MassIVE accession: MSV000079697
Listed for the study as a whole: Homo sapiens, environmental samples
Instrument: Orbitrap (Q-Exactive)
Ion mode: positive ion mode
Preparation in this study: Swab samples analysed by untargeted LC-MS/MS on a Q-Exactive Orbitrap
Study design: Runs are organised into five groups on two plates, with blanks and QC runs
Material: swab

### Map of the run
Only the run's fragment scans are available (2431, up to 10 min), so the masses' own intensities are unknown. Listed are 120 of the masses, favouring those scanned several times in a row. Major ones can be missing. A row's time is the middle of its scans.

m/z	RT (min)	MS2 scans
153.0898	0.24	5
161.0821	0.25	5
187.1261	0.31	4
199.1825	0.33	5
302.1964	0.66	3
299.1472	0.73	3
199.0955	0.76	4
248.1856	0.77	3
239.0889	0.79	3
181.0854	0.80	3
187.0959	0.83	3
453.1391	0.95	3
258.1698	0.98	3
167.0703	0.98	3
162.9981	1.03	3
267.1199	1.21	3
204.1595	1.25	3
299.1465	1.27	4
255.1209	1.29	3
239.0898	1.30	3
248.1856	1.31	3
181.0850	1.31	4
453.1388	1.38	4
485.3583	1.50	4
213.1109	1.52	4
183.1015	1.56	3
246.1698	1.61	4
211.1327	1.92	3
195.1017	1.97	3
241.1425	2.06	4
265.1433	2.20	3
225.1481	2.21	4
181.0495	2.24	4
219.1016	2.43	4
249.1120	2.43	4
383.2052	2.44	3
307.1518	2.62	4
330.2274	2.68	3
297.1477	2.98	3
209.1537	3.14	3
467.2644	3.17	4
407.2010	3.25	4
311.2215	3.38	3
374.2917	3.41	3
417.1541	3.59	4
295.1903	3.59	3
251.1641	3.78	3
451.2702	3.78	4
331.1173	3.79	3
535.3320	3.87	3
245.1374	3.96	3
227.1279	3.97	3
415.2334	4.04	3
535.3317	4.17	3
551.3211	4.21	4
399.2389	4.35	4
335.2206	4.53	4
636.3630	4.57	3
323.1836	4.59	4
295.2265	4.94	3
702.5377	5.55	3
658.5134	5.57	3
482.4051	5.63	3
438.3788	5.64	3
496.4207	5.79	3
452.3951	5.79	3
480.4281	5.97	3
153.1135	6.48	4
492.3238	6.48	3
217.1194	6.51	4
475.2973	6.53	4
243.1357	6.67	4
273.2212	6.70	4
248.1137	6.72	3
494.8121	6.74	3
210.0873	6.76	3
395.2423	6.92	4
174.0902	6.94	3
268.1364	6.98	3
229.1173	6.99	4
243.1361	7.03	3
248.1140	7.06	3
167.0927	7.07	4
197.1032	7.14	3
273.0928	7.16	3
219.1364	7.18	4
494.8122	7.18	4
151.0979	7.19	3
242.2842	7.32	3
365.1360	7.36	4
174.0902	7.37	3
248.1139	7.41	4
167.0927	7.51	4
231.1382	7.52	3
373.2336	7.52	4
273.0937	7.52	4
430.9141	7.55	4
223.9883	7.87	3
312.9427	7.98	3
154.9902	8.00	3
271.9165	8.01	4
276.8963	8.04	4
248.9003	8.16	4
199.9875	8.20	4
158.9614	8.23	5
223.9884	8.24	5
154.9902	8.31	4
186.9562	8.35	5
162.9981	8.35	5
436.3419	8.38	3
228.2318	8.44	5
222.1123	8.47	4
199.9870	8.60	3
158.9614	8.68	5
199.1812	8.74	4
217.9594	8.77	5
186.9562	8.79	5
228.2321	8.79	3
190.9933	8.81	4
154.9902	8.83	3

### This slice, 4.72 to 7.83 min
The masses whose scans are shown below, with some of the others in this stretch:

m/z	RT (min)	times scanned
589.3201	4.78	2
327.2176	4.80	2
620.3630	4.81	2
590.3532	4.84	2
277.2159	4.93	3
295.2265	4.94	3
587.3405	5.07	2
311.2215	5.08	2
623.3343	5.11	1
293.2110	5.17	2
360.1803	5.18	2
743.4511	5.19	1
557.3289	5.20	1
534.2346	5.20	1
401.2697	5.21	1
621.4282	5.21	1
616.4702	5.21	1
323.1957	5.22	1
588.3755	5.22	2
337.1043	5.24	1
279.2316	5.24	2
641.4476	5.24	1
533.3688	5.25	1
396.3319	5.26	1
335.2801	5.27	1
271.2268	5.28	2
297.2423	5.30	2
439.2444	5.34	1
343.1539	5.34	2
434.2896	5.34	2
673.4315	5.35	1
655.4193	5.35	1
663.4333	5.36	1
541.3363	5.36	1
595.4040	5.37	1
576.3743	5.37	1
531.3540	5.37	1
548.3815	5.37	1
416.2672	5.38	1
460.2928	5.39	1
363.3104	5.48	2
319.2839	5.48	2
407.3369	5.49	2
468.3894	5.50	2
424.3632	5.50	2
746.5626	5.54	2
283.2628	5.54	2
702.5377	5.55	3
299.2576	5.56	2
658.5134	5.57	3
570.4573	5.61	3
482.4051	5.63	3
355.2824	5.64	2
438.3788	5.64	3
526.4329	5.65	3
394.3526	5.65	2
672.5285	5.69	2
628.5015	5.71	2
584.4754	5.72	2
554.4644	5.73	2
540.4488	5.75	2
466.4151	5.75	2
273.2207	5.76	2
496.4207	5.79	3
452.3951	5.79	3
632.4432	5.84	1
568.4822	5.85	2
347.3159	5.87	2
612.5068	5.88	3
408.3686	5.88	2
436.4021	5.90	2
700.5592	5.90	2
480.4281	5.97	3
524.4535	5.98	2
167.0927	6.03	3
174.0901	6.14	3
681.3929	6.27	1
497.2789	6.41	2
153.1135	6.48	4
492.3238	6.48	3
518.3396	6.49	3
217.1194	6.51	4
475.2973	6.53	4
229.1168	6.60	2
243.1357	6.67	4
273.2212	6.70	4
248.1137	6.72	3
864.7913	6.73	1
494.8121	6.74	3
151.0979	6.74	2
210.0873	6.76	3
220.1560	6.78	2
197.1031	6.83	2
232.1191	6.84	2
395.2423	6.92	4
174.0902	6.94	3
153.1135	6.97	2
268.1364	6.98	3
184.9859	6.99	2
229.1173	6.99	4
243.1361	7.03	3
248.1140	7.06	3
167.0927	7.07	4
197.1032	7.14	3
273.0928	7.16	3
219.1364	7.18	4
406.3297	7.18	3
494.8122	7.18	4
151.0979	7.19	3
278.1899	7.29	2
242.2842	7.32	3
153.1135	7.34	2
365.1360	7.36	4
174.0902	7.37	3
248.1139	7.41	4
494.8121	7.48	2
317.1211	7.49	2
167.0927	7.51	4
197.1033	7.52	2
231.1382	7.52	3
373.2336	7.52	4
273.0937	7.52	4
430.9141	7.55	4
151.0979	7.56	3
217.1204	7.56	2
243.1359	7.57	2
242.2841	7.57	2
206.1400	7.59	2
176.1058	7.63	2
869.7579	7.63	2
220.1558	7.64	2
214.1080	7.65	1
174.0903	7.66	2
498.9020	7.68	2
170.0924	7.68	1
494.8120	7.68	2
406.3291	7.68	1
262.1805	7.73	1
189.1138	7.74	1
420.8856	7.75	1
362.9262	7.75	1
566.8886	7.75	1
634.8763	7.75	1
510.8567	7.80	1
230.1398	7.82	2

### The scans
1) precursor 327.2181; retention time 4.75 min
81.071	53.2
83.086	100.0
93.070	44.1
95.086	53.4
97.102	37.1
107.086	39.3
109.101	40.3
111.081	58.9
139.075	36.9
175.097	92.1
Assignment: Composition C18H31O5+; not identified further. Another ion of the same compound would help confirm this. Estimated probability 0.96.
Peaks:
- 175.097 = C8H15O4+
- 139.075 = C8H11O2+
- 111.081 = C7H11O+
- 109.101 = C8H13+
- 107.086 = C8H11+
- 97.102 = C7H13+
- 95.086 = C7H11+
- 93.070 = C7H9+
- 83.086 = C6H11+
- 81.071 = C6H9+

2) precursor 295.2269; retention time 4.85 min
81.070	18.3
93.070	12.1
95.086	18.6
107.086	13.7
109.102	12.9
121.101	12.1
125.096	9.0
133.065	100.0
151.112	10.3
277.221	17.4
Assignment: Composition C18H31O3+; not identified further. Estimated probability 1.00.
Peaks:
- 151.112 = C10H15O+
- 133.065 = C9H9O+
- 109.102 = C8H13+
- 107.086 = C8H11+
- 95.086 = C7H11+
- 93.070 = C7H9+
- 81.070 = C6H9+

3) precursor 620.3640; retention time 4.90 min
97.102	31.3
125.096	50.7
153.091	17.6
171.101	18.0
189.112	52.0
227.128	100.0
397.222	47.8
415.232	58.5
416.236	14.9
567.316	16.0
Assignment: Tentative composition C30H54NO12+.
Peaks:
- 567.316 = C30H47O10+ (loss of 2 H2O + NH3)
- 415.232 = C21H35O8+
- 397.222 = C21H33O7+
- 227.128 = C12H19O4+
- 189.112 = C9H17O4+
- 171.101 = C9H15O3+
- 153.091 = C9H13O2+
- 97.102 = C7H13+

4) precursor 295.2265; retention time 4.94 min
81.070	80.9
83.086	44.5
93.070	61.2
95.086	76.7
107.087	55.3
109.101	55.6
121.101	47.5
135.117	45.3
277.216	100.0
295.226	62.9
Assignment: Composition C18H31O3+; not identified further. Estimated probability 1.00.
Peaks:
- 295.226 = C18H31O3+ (precursor)
- 277.216 = C18H29O2+ (loss of H2O)
- 135.117 = C10H15+
- 109.101 = C8H13+
- 95.086 = C7H11+
- 93.070 = C7H9+
- 83.086 = C6H11+
- 81.070 = C6H9+

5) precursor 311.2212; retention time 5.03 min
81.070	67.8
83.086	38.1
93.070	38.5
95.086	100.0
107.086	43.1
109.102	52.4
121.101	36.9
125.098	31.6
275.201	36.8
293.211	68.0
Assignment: Composition C18H31O4+; not identified further. Estimated probability 1.00. Class: Fatty Acyls.
Peaks:
- 293.211 = C18H29O3+ (loss of H2O)
- 275.201 = C18H27O2+ (loss of 2 H2O)
- 109.102 = C8H13+
- 107.086 = C8H11+
- 95.086 = C7H11+
- 93.070 = C7H9+
- 83.086 = C6H11+
- 81.070 = C6H9+

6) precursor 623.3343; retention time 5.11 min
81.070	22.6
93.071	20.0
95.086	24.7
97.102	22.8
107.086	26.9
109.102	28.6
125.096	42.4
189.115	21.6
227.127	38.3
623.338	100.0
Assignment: Small ions: 109.102 C8H13+, 107.086 C8H11+, 97.102 C7H13+, 95.086 C7H11+, 81.070 C6H9+.

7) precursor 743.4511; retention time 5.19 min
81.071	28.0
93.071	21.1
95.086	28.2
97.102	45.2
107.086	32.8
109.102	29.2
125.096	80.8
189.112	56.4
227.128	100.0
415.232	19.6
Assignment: Tentative formulas, best first: C46H63O8+ 0.54. Top candidate: [M+H]+ of C46H62O8. If C46H63O8+: fragment formulas: 415.232 C21H35O8+, 227.128 C12H19O4+, 189.112 C9H17O4+, 109.102 C8H13+, 107.086 C8H11+, 97.102 C7H13+, 95.086 C7H11+, 81.071 C6H9+.

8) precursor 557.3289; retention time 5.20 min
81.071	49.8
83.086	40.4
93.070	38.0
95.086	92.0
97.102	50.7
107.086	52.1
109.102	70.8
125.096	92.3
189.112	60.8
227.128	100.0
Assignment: Small ions: 109.102 C8H13+, 107.086 C8H11+, 97.102 C7H13+, 95.086 C7H11+, 93.070 C7H9+, 83.086 C6H11+, 81.071 C6H9+.

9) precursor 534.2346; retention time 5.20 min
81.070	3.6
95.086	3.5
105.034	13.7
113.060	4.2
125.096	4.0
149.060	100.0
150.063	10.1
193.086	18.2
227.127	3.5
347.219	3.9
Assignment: C27H36NO10+; most likely C27H32O10 as [M+NH4]+. No structure assigned. Estimated probability 0.90. Class: Benzene and substituted derivatives.
Chance of each structure for C27H32O10 [M+NH4]+:
- O=C(CCCC(=O)OCCOCCOC(=O)c1ccccc1)OCCOCCOC(=O)c1ccccc1 (in silico) 0.17
- CC(CC(=O)OCCOCCOC(=O)c1ccccc1)C(=O)OCCOCCOC(=O)c1ccccc1 (in silico) 0.03
- other 0.80
Peaks:
- 193.086 = C11H13O3+
- 149.060 = C9H9O2+
- 113.060 = C6H9O2+
- 105.034 = C7H5O+

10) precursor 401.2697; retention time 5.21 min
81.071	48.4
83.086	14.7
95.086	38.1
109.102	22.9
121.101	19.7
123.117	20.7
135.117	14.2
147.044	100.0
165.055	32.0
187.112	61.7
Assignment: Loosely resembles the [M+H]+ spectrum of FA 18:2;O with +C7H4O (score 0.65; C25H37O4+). Tentative formulas, best first: C25H37O4+ 0.51. If C25H37O4+: assigned product ions: 187.112 C13H15O+, 165.055 C9H9O3+, 147.044 C9H7O2+, 135.117 C10H15+, 123.117 C9H15+, 109.102 C8H13+, 95.086 C7H11+, 83.086 C6H11+, 81.071 C6H9+.

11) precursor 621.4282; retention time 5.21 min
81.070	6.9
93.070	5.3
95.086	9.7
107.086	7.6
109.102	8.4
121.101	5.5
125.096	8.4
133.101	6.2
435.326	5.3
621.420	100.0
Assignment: Small ions: 133.101 C10H13+, 109.102 C8H13+, 107.086 C8H11+, 95.086 C7H11+, 93.070 C7H9+, 81.070 C6H9+.

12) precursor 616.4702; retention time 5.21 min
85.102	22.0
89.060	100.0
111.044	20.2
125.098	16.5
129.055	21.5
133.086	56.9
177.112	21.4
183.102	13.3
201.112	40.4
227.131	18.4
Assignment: Small ions: 133.086 C6H13O3+, 129.055 C6H9O3+, 111.044 C6H7O2+, 89.060 C4H9O2+, 85.102 C6H13+. Possible markers: 133.086 (polyethylene glycol unit), 89.060 (polyethylene glycol unit).

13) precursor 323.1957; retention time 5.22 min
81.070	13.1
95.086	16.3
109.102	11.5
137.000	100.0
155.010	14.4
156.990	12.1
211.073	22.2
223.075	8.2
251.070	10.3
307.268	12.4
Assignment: Composition C17H27N2O4+; not identified further. This scan alone may not settle the call. Some main peaks are unassigned, so the spectrum may be mixed.

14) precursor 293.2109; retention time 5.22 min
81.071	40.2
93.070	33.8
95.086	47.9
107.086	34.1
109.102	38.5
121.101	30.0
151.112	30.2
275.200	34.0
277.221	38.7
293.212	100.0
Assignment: Tentative composition C18H29O3+. Estimated probability 0.78.
Peaks:
- 293.212 = C18H29O3+ (precursor)
- 275.200 = C18H27O2+ (loss of H2O)
- 151.112 = C10H15O+
- 109.102 = C8H13+
- 107.086 = C8H11+
- 95.086 = C7H11+
- 93.070 = C7H9+
- 81.071 = C6H9+

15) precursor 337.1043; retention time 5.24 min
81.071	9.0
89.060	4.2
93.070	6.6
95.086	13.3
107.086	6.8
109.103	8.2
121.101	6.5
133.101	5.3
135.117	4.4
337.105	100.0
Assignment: C18H18NaO5+; most likely C18H18O5 as [M+Na]+. No structure assigned. Estimated probability 0.75.
Peaks:
- 337.105 = C18H18NaO5+ (precursor)
- 135.117 = C10H15+
- 133.101 = C10H13+
- 107.086 = C8H11+
- 95.086 = C7H11+
- 93.070 = C7H9+
- 81.071 = C6H9+

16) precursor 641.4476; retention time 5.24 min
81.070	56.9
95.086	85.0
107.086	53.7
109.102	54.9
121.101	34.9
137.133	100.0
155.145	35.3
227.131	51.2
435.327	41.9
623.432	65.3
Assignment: [M+H]+ of C32H64O12; a weak lead is CCCCCCCCCCCC(=O)OCCOCCOCCOCCOCCOCCOCCOCCOCCOCCO or something close to it. This scan alone may not settle the call. Estimated probability 0.53.
Peaks:
- 137.133 = C10H17+
- 109.102 = C8H13+
- 107.086 = C8H11+
- 95.086 = C7H11+
- 81.070 = C6H9+

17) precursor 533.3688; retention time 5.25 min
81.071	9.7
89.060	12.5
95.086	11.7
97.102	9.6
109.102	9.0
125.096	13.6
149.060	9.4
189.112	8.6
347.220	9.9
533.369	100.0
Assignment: Tentative composition C28H53O9+. Another ion of the same compound would help confirm this. Estimated probability 0.65.
Peaks:
- 533.369 = C28H53O9+ (precursor)
- 189.112 = C9H17O4+
- 149.060 = C9H9O2+
- 109.102 = C8H13+
- 97.102 = C7H13+
- 95.086 = C7H11+
- 89.060 = C4H9O2+
- 81.071 = C6H9+

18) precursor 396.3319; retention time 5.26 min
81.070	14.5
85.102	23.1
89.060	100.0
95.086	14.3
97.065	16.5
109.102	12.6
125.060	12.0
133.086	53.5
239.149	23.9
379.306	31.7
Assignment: [M+NH4]+ of C20H42O6; a weak lead is 2-[2-[2-[2-(2-decoxyethoxy)ethoxy]ethoxy]ethoxy]ethanol, CCCCCCCCCCOCCOCCOCCOCCOCCO or something close to it. Estimated probability 0.52. Class: Organooxygen compounds. This scan alone may not settle the call.
Peaks:
- 379.306 = C20H43O6+ (loss of NH3)
- 239.149 = C10H23O6+
- 133.086 = C6H13O3+
- 125.060 = C7H9O2+
- 109.102 = C8H13+
- 97.065 = C6H9O+
- 95.086 = C7H11+
- 89.060 = C4H9O2+
- 85.102 = C6H13+
- 81.070 = C6H9+

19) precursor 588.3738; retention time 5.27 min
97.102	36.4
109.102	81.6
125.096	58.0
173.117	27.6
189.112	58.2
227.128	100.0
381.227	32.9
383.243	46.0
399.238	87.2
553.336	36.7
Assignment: Tentative composition C30H54NO10+.
Peaks:
- 553.336 = C30H49O9+ (loss of H2O + NH3)
- 399.238 = C21H35O7+
- 383.243 = C21H35O6+
- 381.227 = C21H33O6+
- 227.128 = C12H19O4+
- 189.112 = C9H17O4+
- 173.117 = C9H17O3+
- 109.102 = C8H13+
- 97.102 = C7H13+

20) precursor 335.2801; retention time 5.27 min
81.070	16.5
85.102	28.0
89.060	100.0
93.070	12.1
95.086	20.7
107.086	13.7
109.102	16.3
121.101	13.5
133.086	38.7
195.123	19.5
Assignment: C18H39O5+; most likely C18H38O5 as [M+H]+. No structure assigned. Estimated probability 0.83. Class: Organooxygen compounds. This scan alone may not settle the call.
Chance of each structure for C18H38O5 [M+H]+:
- 2-[2-[2-(2-decoxyethoxy)ethoxy]ethoxy]ethanol, CCCCCCCCCCOCCOCCOCCOCCO 0.44
- 2-[2-[2-[2-(3-methylnonoxy)ethoxy]ethoxy]ethoxy]ethanol, CCCCCCC(C)CCOCCOCCOCCOCCO 0.05
- 2-[2-[2-[2-(2-methylnonoxy)ethoxy]ethoxy]ethoxy]ethanol, CCCCCCCC(C)COCCOCCOCCOCCO 0.03
- other 0.48
Peaks:
- 195.123 = C8H19O5+
- 109.102 = C8H13+
- 107.086 = C8H11+
- 95.086 = C7H11+
- 93.070 = C7H9+
- 85.102 = C6H13+
- 81.070 = C6H9+

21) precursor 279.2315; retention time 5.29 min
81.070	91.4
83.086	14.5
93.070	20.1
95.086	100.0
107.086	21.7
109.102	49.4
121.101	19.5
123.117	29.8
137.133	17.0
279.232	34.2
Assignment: Likely the lipid FA 18:3 (C18H30O2, [M+H]+). Estimated probability 0.82.
Peaks:
- 279.232 = C18H31O2+ (precursor)
- 137.133 = C10H17+
- 123.117 = C9H15+
- 109.102 = C8H13+
- 107.086 = C8H11+
- 95.086 = C7H11+
- 93.070 = C7H9+
- 83.086 = C6H11+
- 81.070 = C6H9+

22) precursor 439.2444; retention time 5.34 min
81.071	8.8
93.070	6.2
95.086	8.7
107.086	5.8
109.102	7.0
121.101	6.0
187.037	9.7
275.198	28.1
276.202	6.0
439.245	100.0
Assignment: Tentative composition C18H41NaO8P+. Another ion of the same compound would help confirm this. Estimated probability 0.74.
Peaks:
- 439.245 = C18H41NaO8P+ (precursor)
- 109.102 = C8H13+
- 107.086 = C8H11+
- 95.086 = C7H11+
- 93.070 = C7H9+
- 81.071 = C6H9+

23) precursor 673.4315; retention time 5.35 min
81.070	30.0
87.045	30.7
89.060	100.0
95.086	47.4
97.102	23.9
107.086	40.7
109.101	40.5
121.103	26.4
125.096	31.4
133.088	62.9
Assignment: Small ions: 109.101 C8H13+, 107.086 C8H11+, 97.102 C7H13+, 95.086 C7H11+, 89.060 C4H9O2+, 87.045 C4H7O2+, 81.070 C6H9+. Possible markers: 89.060 (polyethylene glycol unit).

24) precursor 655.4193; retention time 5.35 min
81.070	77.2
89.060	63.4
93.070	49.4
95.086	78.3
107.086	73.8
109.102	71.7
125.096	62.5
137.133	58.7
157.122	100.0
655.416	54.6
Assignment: Tentative formulas, best first: C39H59O8+ 0.57; C32H64O11P+ 0.12. Top candidate: [M+H]+ of C39H58O8. If C39H59O8+: assigned product ions: 157.122 C9H17O2+, 137.133 C10H17+, 109.102 C8H13+, 107.086 C8H11+, 95.086 C7H11+, 93.070 C7H9+, 81.070 C6H9+.

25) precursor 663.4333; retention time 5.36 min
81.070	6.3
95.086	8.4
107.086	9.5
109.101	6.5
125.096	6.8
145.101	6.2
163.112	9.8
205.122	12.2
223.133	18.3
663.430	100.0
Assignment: Tentative formulas, best first: C34H63O12+ 0.15. Small ions: 163.112 C11H15O+, 145.101 C11H13+, 109.101 C8H13+, 107.086 C8H11+, 95.086 C7H11+, 81.070 C6H9+.

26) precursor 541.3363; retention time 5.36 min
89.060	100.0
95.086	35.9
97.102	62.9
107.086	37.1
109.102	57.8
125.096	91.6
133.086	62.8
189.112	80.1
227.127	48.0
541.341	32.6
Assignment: Tentative composition C29H49O9+.
Peaks:
- 541.341 = C29H49O9+ (precursor)
- 227.127 = C12H19O4+
- 189.112 = C9H17O4+
- 133.086 = C6H13O3+
- 109.102 = C8H13+
- 107.086 = C8H11+
- 97.102 = C7H13+
- 95.086 = C7H11+
- 89.060 = C4H9O2+

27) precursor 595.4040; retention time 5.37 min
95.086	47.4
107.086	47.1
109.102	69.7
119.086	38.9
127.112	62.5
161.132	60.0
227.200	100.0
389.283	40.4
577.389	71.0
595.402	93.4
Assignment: Small ions: 161.132 C12H17+, 127.112 C8H15O+, 119.086 C9H11+, 109.102 C8H13+, 107.086 C8H11+, 95.086 C7H11+.

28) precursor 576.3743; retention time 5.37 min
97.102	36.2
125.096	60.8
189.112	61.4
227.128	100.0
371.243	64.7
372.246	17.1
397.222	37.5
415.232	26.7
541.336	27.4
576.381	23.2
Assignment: Tentative composition C29H54NO10+.
Peaks:
- 576.381 = C29H54NO10+ (precursor)
- 541.336 = C29H49O9+ (loss of H2O + NH3)
- 415.232 = C21H35O8+
- 371.243 = C20H35O6+
- 227.128 = C12H19O4+
- 189.112 = C9H17O4+
- 97.102 = C7H13+

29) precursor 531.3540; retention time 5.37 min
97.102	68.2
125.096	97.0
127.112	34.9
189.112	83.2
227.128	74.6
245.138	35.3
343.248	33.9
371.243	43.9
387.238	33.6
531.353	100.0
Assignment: Tentative composition C28H51O9+.
Peaks:
- 531.353 = C28H51O9+ (precursor)
- 387.238 = C20H35O7+
- 371.243 = C20H35O6+
- 343.248 = C19H35O5+
- 245.138 = C12H21O5+
- 227.128 = C12H19O4+
- 189.112 = C9H17O4+
- 127.112 = C8H15O+
- 97.102 = C7H13+

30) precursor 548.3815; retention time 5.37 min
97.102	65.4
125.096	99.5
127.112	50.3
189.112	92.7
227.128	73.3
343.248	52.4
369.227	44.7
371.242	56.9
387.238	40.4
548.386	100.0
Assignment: Small ions: 127.112 C8H15O+, 97.102 C7H13+.

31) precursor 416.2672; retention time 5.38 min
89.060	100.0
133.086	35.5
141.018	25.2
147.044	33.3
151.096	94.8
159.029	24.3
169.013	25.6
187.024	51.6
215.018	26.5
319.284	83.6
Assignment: [M+NH4]+ of C18H38O7S; a weak lead is 2-[2-(2-dodecoxyethoxy)ethoxy]ethyl hydrogen sulfate, CCCCCCCCCCCCOCCOCCOCCOS(=O)(=O)O or something close to it. Estimated probability 0.60.
Peaks:
- 319.284 = C18H39O4+ (loss of H3NO3S)
- 159.029 = C6H7O5+
- 151.096 = C6H15O4+
- 147.044 = C9H7O2+
- 141.018 = C6H5O4+
- 133.086 = C6H13O3+
- 89.060 = C4H9O2+

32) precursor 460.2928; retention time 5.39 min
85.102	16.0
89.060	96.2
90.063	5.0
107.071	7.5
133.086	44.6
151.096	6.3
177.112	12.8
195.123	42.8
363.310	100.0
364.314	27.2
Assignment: C20H46NO8S+; most likely C20H42O8S as [M+NH4]+. No structure assigned. This scan alone may not settle the call. Estimated probability 0.78.
Chance of each structure for C20H42O8S [M+NH4]+:
- CCCCCCCCCCCCOCCOCCOCCOCCOS(=O)(=O)O 0.39
- other 0.61
Peaks:
- 363.310 = C20H43O5+ (loss of H3NO3S)
- 195.123 = C8H19O5+
- 177.112 = C8H17O4+
- 151.096 = C6H15O4+
- 133.086 = C6H13O3+
- 107.071 = C4H11O3+
- 89.060 = C4H9O2+
- 85.102 = C6H13+

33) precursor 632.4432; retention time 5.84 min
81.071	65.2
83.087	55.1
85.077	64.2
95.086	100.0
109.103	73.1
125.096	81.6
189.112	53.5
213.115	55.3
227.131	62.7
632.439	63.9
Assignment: Small ions: 95.086 C7H11+, 85.077 C4H9N2+, 81.071 C6H9+.

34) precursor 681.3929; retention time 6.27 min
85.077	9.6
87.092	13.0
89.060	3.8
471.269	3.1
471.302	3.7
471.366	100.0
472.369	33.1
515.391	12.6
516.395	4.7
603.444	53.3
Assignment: Small ions: 87.092 C4H11N2+, 85.077 C4H9N2+.

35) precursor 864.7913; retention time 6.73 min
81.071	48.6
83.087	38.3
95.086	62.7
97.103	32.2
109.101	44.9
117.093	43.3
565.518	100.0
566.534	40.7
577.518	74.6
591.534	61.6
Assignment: Tentative composition C54H104NO6+.

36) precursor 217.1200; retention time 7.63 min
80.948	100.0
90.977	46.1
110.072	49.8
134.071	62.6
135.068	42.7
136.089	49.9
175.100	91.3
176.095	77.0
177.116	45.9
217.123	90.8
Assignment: Small ions: 134.071 C7H8N3+, 110.072 C5H8N3+. Possible markers: 110.072 (histidine immonium).

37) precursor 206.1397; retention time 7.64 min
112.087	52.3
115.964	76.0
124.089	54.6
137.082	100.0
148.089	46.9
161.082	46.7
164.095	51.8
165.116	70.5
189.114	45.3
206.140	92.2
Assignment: Composition C10H16N5+; not identified further. This scan alone may not settle the call.

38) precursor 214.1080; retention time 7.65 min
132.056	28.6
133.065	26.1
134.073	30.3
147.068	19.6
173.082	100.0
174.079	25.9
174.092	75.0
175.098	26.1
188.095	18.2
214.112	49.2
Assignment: Composition C11H12N5+; not identified further. This scan alone may not settle the call.

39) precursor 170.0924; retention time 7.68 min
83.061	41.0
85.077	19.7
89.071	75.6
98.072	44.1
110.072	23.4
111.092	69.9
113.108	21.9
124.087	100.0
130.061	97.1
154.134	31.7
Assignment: C7H12N3O2+; most likely C7H11N3O2 as [M+H]+. No structure assigned. Estimated probability 0.82.
Peaks:
- 130.061 = C4H8N3O2+ (loss of C3H4)
- 124.087 = C6H10N3+ (loss of CH2O2)
- 111.092 = C6H11N2+ (loss of CHNO2)
- 110.072 = C5H8N3+ (loss of C2H4O2)
- 98.072 = C4H8N3+ (loss of C3H4O2)
- 89.071 = C3H9N2O+ (loss of C4H3NO)
- 85.077 = C4H9N2+ (loss of C3H3NO2)
- 83.061 = C4H7N2+ (loss of C3H5NO2)

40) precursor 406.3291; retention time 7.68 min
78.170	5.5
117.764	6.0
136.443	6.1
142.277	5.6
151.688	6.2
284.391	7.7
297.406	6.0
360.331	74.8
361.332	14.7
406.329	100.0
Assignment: Tentative composition C23H45NNaO3+. This scan alone may not settle the call.

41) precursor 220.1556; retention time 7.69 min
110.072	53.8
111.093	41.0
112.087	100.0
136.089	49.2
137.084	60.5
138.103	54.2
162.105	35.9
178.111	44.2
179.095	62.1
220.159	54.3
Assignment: Small ions: 138.103 C7H12N3+, 112.087 C5H10N3+, 110.072 C5H8N3+. Possible markers: 110.072 (histidine immonium).

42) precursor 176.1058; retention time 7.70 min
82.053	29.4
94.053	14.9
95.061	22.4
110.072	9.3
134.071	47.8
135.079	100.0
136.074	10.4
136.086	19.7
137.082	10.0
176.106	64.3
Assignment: Small ions: 137.082 C6H9N4+, 134.071 C7H8N3+, 110.072 C5H8N3+.

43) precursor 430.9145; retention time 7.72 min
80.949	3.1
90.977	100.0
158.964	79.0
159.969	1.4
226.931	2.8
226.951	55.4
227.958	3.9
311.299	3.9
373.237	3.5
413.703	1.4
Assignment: Likely salt cluster ion. Estimated probability 0.84.

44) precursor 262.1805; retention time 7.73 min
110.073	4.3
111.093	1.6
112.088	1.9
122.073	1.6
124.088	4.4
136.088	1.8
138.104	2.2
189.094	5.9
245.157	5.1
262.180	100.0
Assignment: Tentative composition C16H24NO2+.

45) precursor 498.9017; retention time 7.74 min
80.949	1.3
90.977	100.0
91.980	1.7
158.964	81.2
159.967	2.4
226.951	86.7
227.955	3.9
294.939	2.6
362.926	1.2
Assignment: Likely salt cluster ion. Estimated probability 0.96.

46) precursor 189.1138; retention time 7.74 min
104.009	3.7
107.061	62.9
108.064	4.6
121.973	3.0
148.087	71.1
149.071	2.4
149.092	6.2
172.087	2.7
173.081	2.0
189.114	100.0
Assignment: Composition C10H13N4+; not identified further. This scan alone may not settle the call. Estimated probability 0.95.
Peaks:
- 189.114 = C10H13N4+ (precursor)
- 148.087 = C8H10N3+ (loss of C2H3N)
- 107.061 = C6H7N2+ (loss of C4H6N2)

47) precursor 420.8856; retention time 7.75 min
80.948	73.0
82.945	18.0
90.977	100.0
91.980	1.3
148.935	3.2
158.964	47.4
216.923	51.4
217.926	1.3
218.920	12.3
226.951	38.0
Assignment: Likely inorganic or metal-containing ion. Estimated probability 0.80.

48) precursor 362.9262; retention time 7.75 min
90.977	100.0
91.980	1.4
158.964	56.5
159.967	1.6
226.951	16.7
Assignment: Likely salt cluster ion. Estimated probability 0.94.

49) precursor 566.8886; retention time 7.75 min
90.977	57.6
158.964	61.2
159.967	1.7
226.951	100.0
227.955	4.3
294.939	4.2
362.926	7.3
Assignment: Likely salt cluster ion. Estimated probability 0.80.

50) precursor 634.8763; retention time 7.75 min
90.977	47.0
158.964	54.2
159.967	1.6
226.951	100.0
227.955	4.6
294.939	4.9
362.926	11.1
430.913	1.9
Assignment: Likely salt cluster ion. Estimated probability 0.80.

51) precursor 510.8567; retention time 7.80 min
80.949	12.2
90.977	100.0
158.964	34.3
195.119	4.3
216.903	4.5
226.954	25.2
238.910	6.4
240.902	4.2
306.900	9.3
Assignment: Likely inorganic or metal-containing ion. Estimated probability 0.80.

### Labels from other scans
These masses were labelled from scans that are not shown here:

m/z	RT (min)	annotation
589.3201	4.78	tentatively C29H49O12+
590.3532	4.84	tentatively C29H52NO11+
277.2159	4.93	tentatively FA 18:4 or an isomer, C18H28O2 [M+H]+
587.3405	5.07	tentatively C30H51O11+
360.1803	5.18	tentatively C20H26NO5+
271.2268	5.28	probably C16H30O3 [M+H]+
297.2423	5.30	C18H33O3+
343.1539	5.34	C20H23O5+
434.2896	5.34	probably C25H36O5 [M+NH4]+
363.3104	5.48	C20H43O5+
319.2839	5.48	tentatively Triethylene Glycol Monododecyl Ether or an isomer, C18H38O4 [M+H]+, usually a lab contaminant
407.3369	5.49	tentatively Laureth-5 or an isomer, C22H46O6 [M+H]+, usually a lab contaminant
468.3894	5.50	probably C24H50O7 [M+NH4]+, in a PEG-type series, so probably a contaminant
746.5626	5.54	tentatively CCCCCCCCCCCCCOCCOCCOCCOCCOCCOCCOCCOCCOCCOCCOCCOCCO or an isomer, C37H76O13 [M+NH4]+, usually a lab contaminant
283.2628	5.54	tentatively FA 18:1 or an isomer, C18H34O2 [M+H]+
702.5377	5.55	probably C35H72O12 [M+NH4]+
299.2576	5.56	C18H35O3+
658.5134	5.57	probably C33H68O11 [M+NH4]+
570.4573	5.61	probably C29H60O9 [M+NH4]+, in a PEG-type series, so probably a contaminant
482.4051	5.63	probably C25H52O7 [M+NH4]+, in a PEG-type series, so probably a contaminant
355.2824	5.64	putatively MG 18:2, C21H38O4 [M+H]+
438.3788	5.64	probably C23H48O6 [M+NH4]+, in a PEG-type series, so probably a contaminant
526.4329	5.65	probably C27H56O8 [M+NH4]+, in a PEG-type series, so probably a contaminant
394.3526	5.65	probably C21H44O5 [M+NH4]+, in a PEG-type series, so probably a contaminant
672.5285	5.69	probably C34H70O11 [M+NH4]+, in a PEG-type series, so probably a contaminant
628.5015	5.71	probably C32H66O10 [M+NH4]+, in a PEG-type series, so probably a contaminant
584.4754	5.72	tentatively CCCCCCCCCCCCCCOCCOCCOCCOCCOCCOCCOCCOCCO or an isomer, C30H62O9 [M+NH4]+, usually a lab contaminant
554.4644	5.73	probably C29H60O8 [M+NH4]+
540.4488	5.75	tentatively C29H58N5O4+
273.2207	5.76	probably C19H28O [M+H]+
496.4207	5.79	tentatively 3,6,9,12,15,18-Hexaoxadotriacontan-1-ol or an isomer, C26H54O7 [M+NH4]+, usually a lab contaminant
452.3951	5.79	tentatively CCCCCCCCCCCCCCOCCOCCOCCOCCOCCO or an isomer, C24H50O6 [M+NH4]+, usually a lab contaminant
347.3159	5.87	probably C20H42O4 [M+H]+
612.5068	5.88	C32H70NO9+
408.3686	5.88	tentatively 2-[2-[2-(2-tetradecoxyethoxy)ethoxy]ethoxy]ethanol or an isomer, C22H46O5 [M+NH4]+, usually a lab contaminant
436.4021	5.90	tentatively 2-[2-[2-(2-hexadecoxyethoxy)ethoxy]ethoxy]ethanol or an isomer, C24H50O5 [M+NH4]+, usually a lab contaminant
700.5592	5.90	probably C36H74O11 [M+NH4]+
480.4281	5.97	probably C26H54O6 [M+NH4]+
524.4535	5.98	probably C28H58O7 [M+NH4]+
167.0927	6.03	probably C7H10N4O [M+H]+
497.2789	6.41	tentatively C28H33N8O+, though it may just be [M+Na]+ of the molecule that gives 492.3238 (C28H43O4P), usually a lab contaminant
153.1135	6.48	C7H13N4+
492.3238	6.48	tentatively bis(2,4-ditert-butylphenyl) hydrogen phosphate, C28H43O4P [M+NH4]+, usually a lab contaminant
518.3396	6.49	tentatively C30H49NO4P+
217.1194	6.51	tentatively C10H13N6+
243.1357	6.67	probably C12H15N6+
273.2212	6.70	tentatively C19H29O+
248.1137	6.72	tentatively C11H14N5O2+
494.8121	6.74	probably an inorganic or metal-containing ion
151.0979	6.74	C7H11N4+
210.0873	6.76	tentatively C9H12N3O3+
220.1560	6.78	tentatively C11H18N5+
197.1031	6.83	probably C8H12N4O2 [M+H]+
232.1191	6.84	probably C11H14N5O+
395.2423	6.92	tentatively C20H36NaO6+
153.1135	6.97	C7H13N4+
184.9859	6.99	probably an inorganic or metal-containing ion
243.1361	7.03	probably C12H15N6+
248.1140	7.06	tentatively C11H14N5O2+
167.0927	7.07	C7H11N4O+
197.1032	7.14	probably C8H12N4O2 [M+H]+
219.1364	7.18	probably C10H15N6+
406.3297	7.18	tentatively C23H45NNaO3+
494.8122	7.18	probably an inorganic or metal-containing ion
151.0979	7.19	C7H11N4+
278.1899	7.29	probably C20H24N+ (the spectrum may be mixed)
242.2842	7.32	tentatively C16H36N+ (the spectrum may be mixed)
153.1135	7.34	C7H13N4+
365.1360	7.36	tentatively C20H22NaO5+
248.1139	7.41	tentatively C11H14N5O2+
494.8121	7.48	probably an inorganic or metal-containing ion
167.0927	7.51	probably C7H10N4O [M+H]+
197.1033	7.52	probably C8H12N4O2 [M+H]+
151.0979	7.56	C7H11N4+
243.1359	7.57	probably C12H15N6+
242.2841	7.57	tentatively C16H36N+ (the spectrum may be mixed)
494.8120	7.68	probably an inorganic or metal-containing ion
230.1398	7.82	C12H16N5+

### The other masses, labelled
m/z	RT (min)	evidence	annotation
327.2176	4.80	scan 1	probably C18H31O5+
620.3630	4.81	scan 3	tentatively C30H54NO12+
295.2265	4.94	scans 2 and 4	C18H31O3+
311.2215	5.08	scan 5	C18H31O4+
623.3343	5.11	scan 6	unassigned
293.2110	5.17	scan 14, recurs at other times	tentatively C18H29O3+ (perhaps background, or a peak's tail)
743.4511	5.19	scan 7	unassigned
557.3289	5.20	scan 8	unassigned
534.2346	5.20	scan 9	probably C27H32O10 [M+NH4]+
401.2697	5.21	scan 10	unassigned
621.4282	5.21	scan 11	unassigned
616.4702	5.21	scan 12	unassigned
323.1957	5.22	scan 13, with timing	probably C17H27N2O4+ (the spectrum may be mixed), though it may just be [M+2Na-H]+ of the molecule that gives 279.2316 (likely FA 18:3)
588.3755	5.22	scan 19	tentatively C30H54NO10+
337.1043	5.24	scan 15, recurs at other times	probably C18H18O5 [M+Na]+ (perhaps background, or a peak's tail)
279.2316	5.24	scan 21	likely FA 18:3, C18H30O2 [M+H]+
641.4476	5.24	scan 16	tentatively CCCCCCCCCCCC(=O)OCCOCCOCCOCCOCCOCCOCCOCCOCCOCCO or an isomer, C32H64O12 [M+H]+, usually a lab contaminant
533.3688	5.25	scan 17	tentatively C28H53O9+
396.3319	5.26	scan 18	tentatively 2-[2-[2-[2-(2-decoxyethoxy)ethoxy]ethoxy]ethoxy]ethanol or an isomer, C20H42O6 [M+NH4]+, usually a lab contaminant
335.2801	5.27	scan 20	probably C18H38O5 [M+H]+
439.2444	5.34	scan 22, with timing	tentatively C18H41NaO8P+, though it may just be [M+Na]+ of the molecule that gives 434.2896 (C25H36O5)
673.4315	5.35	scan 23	unassigned
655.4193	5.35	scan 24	unassigned
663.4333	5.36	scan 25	unassigned
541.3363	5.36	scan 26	tentatively C29H49O9+
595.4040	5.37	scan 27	unassigned
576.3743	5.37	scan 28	tentatively C29H54NO10+
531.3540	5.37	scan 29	tentatively C28H51O9+
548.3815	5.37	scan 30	unassigned
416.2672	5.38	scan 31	tentatively 2-[2-(2-dodecoxyethoxy)ethoxy]ethyl hydrogen sulfate or an isomer, C18H38O7S [M+NH4]+, usually a lab contaminant
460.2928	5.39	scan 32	probably C20H42O8S [M+NH4]+
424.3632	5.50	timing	probably [M+NH4]+ of the molecule that gives 407.3369 (tentatively Laureth-5 or an isomer), usually a lab contaminant
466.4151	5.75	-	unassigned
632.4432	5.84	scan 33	unassigned
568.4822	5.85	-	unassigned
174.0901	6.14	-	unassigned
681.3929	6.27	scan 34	unassigned
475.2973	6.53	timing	probably [M+H]+ of the molecule that gives 492.3238 (C28H43O4P), usually a lab contaminant
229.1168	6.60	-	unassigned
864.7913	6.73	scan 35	perhaps an isotope peak of C54H104NO6+
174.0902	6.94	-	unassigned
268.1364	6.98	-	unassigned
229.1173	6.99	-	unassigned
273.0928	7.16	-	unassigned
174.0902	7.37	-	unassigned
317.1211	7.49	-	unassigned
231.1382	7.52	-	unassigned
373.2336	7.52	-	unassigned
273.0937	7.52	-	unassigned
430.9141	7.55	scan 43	probably a salt cluster ion
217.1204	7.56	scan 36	unassigned
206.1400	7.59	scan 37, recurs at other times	probably C10H16N5+ (perhaps background, or a peak's tail)
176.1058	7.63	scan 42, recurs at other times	unassigned (perhaps background, or a peak's tail)
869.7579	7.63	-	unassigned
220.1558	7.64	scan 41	unassigned
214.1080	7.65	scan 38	probably C11H12N5+
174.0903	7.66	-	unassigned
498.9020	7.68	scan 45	probably a salt cluster ion
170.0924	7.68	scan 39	probably C7H11N3O2 [M+H]+
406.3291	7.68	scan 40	tentatively C23H45NNaO3+
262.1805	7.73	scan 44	tentatively C16H24NO2+
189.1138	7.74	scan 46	probably C10H13N4+
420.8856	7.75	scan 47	probably an inorganic or metal-containing ion
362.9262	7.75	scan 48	probably a salt cluster ion
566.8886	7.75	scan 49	probably a salt cluster ion
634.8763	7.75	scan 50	probably a salt cluster ion
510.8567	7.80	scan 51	probably an inorganic or metal-containing ion

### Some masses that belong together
- At 5.49 min, 2 masses probably come from one molecule, tentatively Laureth-5 or an isomer (C22H46O6), usually a lab contaminant: 407.3369 [M+H]+ and 424.3632 [M+NH4]+.
- At 6.48 min, 2 masses probably come from one molecule, tentatively bis(2,4-ditert-butylphenyl) hydrogen phosphate (C28H43O4P), usually a lab contaminant: 492.3238 [M+NH4]+ and 475.2973 [M+H]+.